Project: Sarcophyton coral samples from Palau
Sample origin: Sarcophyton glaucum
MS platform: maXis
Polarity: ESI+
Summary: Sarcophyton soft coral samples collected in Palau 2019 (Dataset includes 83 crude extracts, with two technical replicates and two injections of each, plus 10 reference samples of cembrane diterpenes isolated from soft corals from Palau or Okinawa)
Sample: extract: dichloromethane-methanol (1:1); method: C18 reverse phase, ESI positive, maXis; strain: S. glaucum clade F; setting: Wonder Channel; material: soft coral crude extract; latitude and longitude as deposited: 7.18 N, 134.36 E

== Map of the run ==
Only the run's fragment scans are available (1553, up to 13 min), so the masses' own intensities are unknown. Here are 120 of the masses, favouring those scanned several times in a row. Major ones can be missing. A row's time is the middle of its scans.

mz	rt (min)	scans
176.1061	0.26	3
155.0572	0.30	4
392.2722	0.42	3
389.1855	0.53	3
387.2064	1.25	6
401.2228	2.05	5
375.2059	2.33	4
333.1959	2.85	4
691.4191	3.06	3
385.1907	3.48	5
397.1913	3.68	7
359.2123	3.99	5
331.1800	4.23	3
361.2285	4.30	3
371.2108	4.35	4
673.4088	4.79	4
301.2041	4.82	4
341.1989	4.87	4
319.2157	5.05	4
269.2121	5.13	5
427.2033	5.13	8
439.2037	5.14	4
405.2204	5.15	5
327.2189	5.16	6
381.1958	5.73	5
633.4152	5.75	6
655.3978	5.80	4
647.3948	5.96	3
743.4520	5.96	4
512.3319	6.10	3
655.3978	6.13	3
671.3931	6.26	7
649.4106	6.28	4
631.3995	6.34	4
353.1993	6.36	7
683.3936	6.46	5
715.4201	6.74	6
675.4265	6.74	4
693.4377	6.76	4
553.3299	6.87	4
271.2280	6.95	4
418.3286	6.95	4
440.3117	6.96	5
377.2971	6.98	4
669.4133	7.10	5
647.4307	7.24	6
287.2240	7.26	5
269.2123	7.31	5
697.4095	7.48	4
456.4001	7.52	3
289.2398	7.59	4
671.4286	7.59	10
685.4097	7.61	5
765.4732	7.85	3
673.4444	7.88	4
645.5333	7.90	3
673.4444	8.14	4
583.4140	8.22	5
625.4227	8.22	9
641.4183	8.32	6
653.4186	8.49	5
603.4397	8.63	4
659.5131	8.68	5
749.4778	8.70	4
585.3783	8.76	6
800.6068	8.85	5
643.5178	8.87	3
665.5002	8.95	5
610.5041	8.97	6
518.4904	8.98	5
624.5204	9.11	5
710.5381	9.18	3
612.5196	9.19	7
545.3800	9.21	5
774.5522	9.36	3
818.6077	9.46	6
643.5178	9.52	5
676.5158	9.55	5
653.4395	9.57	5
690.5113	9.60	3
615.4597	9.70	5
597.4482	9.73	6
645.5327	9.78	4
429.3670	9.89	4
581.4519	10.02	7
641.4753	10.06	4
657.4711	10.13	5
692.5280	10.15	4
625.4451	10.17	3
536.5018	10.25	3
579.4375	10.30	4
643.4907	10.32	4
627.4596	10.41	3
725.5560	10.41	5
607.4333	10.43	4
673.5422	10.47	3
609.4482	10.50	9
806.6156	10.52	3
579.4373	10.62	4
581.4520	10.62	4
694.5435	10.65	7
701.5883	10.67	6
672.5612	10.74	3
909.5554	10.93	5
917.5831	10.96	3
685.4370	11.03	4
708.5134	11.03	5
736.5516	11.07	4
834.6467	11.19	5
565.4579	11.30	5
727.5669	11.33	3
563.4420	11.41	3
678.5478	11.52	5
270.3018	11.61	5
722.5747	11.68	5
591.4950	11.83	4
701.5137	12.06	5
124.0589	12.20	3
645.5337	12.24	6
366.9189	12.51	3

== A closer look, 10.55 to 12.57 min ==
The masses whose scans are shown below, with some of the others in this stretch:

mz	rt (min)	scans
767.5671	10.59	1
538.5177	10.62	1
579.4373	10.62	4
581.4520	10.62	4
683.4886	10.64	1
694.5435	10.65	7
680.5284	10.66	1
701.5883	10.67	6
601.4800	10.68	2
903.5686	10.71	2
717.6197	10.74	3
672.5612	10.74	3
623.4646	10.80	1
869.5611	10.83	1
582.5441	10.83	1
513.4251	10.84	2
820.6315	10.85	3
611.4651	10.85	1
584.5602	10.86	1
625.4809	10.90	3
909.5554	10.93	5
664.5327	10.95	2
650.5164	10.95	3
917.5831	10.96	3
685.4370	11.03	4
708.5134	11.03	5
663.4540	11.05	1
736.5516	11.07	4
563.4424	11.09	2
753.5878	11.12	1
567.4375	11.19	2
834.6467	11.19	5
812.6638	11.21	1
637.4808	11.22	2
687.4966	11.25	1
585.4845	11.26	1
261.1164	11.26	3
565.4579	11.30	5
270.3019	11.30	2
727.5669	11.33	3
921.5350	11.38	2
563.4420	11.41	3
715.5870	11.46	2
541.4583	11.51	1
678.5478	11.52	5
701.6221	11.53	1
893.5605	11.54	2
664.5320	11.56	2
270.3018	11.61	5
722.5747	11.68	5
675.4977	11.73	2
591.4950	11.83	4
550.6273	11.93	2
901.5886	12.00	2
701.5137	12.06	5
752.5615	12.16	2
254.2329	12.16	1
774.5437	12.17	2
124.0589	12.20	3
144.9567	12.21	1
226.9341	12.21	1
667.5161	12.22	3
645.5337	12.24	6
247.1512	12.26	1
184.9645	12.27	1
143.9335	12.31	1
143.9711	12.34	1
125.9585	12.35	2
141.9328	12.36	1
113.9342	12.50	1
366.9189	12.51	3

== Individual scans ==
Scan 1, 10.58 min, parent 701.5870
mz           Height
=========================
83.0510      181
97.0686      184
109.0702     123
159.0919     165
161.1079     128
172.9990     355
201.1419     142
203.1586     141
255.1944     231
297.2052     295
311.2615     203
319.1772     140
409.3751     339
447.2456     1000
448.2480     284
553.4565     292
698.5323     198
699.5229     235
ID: Low-mass fragments fit 161.1079 C10H13N2+, 159.0919 C10H11N2+. Possible markers: 159.0919 (tryptophan immonium). No formula scored well. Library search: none.

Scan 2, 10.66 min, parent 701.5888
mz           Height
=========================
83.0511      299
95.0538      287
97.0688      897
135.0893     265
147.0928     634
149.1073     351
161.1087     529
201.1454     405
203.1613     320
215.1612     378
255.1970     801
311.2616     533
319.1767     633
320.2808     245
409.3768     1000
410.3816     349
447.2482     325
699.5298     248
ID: Low-mass fragments fit 149.1073 C9H13N2+. No formula scored well. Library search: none.

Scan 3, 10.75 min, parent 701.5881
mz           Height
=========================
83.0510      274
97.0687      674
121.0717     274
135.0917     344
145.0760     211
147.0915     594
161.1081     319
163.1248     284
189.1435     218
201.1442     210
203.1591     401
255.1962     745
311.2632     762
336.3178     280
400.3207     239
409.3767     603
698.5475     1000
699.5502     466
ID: Low-mass fragments fit 145.0760 C9H9N2+, 135.0917 C8H11N2+. No formula scored well. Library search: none.

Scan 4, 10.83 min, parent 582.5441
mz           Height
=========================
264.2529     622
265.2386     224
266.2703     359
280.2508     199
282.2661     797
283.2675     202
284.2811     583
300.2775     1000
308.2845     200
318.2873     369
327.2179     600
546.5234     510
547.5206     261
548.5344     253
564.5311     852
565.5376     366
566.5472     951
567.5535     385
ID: Best ion formula, uncertain: C36H72NO4+. This scan alone may not settle the call. Much of the strong signal is not assigned to this ion.

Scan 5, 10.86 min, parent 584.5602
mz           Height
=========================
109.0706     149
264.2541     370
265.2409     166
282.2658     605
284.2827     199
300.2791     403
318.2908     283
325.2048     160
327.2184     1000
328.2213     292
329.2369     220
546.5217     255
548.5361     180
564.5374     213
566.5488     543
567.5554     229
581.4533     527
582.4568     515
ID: Precursor loses H2O to 566.5488. No formula scored well. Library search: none.

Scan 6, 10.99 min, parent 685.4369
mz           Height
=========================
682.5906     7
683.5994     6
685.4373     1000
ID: Ion formula C42H63NaO4P+; adduct and structure open. This ion alone may not settle the call.

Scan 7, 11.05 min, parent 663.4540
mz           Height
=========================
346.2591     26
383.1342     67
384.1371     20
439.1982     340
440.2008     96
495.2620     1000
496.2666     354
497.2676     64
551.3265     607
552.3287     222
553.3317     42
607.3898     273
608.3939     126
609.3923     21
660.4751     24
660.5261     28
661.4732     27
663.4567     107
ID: Ion formula C42H64O4P+; adduct and structure open. This scan alone may not settle the call.

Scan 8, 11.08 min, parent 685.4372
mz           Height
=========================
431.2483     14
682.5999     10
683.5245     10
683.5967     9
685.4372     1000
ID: Ion formula C42H63NaO4P+; adduct and structure open. This ion alone may not settle the call.

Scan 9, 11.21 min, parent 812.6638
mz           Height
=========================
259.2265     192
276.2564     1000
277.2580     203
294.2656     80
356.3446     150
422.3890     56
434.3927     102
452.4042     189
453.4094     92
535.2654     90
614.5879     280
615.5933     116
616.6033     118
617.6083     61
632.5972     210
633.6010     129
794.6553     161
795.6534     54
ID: Best ion formula, uncertain: C47H90NO9+.

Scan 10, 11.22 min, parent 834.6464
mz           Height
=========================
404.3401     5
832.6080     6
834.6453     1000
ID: Best ion formula, uncertain: C47H89NNaO9+. This ion alone may not settle the call.

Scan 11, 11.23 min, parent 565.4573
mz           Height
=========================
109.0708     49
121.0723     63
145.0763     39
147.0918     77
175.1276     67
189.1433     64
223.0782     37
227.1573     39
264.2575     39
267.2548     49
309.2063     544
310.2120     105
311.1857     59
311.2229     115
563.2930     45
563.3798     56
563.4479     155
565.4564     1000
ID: Low-mass fragments fit 145.0763 C9H9N2+. No formula scored well. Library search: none.

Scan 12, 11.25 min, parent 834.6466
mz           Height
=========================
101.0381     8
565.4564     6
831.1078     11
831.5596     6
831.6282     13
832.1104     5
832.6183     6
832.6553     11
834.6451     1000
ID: Best ion formula, uncertain: C47H89NNaO9+. This ion alone may not settle the call.

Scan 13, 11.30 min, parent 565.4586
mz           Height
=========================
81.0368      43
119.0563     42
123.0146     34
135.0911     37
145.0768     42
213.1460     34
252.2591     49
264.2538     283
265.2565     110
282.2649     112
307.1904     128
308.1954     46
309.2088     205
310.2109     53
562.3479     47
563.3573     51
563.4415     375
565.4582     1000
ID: Low-mass fragments fit 135.0911 C8H11N2+. No formula scored well. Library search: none.

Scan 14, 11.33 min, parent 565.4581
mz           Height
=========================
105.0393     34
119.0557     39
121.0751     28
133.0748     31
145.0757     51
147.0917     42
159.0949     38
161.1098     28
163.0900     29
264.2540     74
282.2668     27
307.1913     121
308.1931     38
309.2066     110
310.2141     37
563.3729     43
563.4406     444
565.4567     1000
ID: Low-mass fragments fit 145.0757 C9H9N2+. Ranked ion formulas (unconfirmed): C33H61N2O5+, score 0.32. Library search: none.

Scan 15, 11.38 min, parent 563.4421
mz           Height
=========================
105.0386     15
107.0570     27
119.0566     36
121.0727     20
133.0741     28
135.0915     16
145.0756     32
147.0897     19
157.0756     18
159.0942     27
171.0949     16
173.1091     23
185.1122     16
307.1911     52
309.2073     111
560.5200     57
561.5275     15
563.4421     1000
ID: Low-mass fragments fit 157.0756 C10H9N2+, 145.0756 C9H9N2+, 135.0915 C8H11N2+. No formula scored well. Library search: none.

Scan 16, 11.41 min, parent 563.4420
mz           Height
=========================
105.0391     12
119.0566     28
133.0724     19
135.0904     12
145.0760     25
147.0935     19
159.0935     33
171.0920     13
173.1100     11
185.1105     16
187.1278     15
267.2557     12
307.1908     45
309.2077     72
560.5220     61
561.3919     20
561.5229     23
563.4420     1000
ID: Low-mass fragments fit 171.0920 C11H11N2+, 145.0760 C9H9N2+. No formula scored well. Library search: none.

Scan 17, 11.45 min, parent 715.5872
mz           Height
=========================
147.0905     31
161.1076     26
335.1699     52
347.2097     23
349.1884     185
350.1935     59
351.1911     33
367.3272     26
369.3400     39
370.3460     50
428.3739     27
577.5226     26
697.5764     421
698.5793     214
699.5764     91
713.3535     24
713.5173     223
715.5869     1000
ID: Best ion formula, uncertain: C45H79O6+. This scan alone may not settle the call.

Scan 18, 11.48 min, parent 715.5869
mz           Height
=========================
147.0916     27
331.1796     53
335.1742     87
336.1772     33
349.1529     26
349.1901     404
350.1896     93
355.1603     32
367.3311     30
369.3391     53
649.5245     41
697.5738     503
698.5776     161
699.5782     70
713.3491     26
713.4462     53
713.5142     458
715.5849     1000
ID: Best ion formula, uncertain: C45H79O6+. This scan alone may not settle the call.

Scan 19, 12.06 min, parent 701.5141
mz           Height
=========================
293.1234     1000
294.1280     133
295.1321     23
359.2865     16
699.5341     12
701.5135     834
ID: Ranked ion formulas (unconfirmed): C38H73N2O7S+, score 0.35. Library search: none.

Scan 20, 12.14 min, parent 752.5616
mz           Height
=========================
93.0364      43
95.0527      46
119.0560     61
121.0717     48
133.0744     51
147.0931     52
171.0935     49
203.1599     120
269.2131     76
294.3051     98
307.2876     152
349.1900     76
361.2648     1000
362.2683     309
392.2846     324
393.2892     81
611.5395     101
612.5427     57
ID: A weak lead: PE O-38:5, C43H78NO7P, [M+H]+. This scan alone may not settle the call.
Peak formulas, by exact mass: 611.5395 C41H71O3+ (C2H8NO4P lost)

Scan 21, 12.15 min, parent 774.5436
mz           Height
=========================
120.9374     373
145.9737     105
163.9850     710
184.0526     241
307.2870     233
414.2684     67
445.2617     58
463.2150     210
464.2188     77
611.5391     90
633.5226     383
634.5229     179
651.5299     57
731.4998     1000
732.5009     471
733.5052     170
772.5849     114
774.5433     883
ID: Elutes with scan 20, and together they fit one molecule, C43H78NO7P, as [M+H]+ there and [M+Na]+ here. A weak lead: PE O-38:5, C43H78NO7P, [M+Na]+. This ion alone may not settle the call.
Peak formulas, by exact mass: 731.4998 C41H73NaO7P+ (C2H5N lost); 774.5433 C43H78NNaO7P+ precursor

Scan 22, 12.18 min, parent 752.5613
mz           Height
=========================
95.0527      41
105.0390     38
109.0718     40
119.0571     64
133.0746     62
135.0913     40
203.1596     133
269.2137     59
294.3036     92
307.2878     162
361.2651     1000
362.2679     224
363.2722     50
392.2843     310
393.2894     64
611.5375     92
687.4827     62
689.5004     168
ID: A weak lead: PE O-38:5, C43H78NO7P, [M+H]+. This scan alone may not settle the call.
Peak formulas, by exact mass: 611.5375 C41H71O3+ (C2H8NO4P lost)

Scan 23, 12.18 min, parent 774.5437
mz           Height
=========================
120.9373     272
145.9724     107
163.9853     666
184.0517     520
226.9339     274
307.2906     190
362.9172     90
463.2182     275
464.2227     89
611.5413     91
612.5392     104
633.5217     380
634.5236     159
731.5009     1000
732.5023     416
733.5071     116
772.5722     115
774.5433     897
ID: Comes out with scan 20, and together they fit one molecule, C43H78NO7P, as [M+H]+ there and [M+Na]+ here. A weak lead: PE O-38:5, C43H78NO7P, [M+Na]+. This ion alone may not settle the call.
Peak formulas, by exact mass: 611.5413 C41H71O3+ (C2H7NNaO4P lost); 633.5217 C41H70NaO3+ (C2H8NO4P lost); 731.5009 C41H73NaO7P+ (C2H5N lost); 774.5433 C43H78NNaO7P+ precursor

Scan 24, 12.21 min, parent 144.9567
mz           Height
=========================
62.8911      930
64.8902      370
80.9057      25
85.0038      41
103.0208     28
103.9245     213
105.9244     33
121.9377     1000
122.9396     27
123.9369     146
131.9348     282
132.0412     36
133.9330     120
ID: Reads as inorganic or metal-containing ion.

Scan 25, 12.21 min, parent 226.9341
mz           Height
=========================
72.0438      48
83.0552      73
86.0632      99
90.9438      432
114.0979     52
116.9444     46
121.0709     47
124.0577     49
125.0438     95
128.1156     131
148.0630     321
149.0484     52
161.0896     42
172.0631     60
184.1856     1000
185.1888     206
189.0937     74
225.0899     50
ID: Reads as inorganic or metal-containing ion. This scan alone may not settle the call.

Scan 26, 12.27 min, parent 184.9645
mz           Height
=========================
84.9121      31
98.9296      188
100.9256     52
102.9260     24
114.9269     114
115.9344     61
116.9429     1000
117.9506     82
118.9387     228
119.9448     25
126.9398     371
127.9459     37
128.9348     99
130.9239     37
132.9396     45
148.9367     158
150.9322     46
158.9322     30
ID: Reads as inorganic or metal-containing ion.

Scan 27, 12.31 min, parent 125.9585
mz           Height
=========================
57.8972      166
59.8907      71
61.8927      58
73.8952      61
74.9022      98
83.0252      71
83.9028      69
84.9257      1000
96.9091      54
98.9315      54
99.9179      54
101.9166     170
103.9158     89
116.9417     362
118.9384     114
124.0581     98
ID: Reads as inorganic or metal-containing ion.

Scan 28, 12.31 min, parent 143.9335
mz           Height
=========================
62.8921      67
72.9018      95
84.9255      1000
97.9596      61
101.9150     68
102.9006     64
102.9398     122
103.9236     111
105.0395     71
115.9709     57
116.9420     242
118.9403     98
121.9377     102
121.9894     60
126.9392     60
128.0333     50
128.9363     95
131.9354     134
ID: Reads as inorganic or metal-containing ion.

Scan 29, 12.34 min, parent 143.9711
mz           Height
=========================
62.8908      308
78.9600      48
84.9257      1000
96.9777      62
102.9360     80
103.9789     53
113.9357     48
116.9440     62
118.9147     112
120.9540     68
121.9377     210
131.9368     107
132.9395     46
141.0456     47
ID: Reads as inorganic or metal-containing ion.

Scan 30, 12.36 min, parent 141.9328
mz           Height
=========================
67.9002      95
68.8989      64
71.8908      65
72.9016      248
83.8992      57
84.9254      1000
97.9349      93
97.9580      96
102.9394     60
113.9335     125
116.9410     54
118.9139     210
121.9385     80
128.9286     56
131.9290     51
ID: Reads as inorganic or metal-containing ion.

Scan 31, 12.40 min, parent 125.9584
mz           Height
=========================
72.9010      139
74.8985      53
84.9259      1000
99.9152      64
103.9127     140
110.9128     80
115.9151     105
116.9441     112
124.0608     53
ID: Reads as inorganic or metal-containing ion.

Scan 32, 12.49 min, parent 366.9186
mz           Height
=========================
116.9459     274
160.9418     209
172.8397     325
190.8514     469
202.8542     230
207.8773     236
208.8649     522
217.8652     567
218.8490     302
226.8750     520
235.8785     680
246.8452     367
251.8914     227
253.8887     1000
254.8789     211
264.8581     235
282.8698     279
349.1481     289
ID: Reads as inorganic or metal-containing ion.

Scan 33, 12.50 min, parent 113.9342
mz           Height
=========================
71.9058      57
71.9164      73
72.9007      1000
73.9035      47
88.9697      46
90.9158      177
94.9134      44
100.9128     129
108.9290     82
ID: Reads as inorganic or metal-containing ion.

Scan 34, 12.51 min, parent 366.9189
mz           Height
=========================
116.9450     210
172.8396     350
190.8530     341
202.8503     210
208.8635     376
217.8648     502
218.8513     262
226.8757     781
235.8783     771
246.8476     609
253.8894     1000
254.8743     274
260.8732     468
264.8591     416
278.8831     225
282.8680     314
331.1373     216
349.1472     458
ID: Reads as inorganic or metal-containing ion.

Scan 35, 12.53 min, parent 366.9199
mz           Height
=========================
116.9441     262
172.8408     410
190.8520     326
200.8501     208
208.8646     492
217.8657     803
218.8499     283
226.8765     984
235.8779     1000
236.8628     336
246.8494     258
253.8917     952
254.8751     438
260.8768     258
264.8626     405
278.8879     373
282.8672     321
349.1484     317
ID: Reads as inorganic or metal-containing ion.

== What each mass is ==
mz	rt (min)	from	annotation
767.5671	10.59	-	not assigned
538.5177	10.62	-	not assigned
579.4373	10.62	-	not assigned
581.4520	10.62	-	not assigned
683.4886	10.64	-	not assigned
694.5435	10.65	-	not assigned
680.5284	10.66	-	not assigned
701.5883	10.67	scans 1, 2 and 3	not assigned
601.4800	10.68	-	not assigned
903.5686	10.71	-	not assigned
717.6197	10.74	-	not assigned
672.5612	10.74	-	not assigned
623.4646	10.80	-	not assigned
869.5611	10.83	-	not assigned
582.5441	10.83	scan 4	tentatively C36H72NO4+ (the spectrum may be mixed)
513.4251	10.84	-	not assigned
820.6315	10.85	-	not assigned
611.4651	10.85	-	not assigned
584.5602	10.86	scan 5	not assigned
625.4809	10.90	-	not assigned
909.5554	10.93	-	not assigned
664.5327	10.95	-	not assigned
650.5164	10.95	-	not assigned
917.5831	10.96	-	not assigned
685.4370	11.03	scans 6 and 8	probably C42H63NaO4P+
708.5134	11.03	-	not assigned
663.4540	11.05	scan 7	probably C42H64O4P+
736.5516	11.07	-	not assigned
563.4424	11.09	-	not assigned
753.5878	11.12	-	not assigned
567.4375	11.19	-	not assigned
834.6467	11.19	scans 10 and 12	tentatively C47H89NNaO9+
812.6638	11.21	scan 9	tentatively C47H90NO9+
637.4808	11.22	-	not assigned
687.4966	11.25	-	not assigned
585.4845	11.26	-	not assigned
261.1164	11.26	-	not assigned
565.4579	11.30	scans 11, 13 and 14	not assigned
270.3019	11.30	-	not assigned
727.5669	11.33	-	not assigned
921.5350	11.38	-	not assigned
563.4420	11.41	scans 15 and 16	not assigned
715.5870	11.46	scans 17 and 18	tentatively C45H79O6+
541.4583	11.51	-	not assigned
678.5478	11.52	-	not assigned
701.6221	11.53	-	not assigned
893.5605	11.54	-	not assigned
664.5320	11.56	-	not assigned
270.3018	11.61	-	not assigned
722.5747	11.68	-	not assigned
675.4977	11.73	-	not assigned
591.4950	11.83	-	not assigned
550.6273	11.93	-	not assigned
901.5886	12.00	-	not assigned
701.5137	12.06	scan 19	not assigned
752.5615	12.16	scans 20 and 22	tentatively PE O-38:5, C43H78NO7P [M+H]+
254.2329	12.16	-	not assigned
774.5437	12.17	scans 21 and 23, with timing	probably [M+Na]+ of the molecule that gives 752.5615 (tentatively PE O-38:5)
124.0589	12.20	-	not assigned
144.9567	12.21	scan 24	probably an inorganic or metal-containing ion
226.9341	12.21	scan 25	probably an inorganic or metal-containing ion
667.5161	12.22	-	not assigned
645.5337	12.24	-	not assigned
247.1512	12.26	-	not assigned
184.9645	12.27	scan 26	probably an inorganic or metal-containing ion
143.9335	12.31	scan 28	probably an inorganic or metal-containing ion
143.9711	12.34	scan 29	probably an inorganic or metal-containing ion
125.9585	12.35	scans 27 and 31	probably an inorganic or metal-containing ion
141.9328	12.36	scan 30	probably an inorganic or metal-containing ion
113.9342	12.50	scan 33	probably an inorganic or metal-containing ion
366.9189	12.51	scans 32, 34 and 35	probably an inorganic or metal-containing ion

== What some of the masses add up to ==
- At 12.16 min, 2 masses probably come from one molecule, tentatively PE O-38:5 (C43H78NO7P): 752.5615 [M+H]+ and 774.5437 [M+Na]+.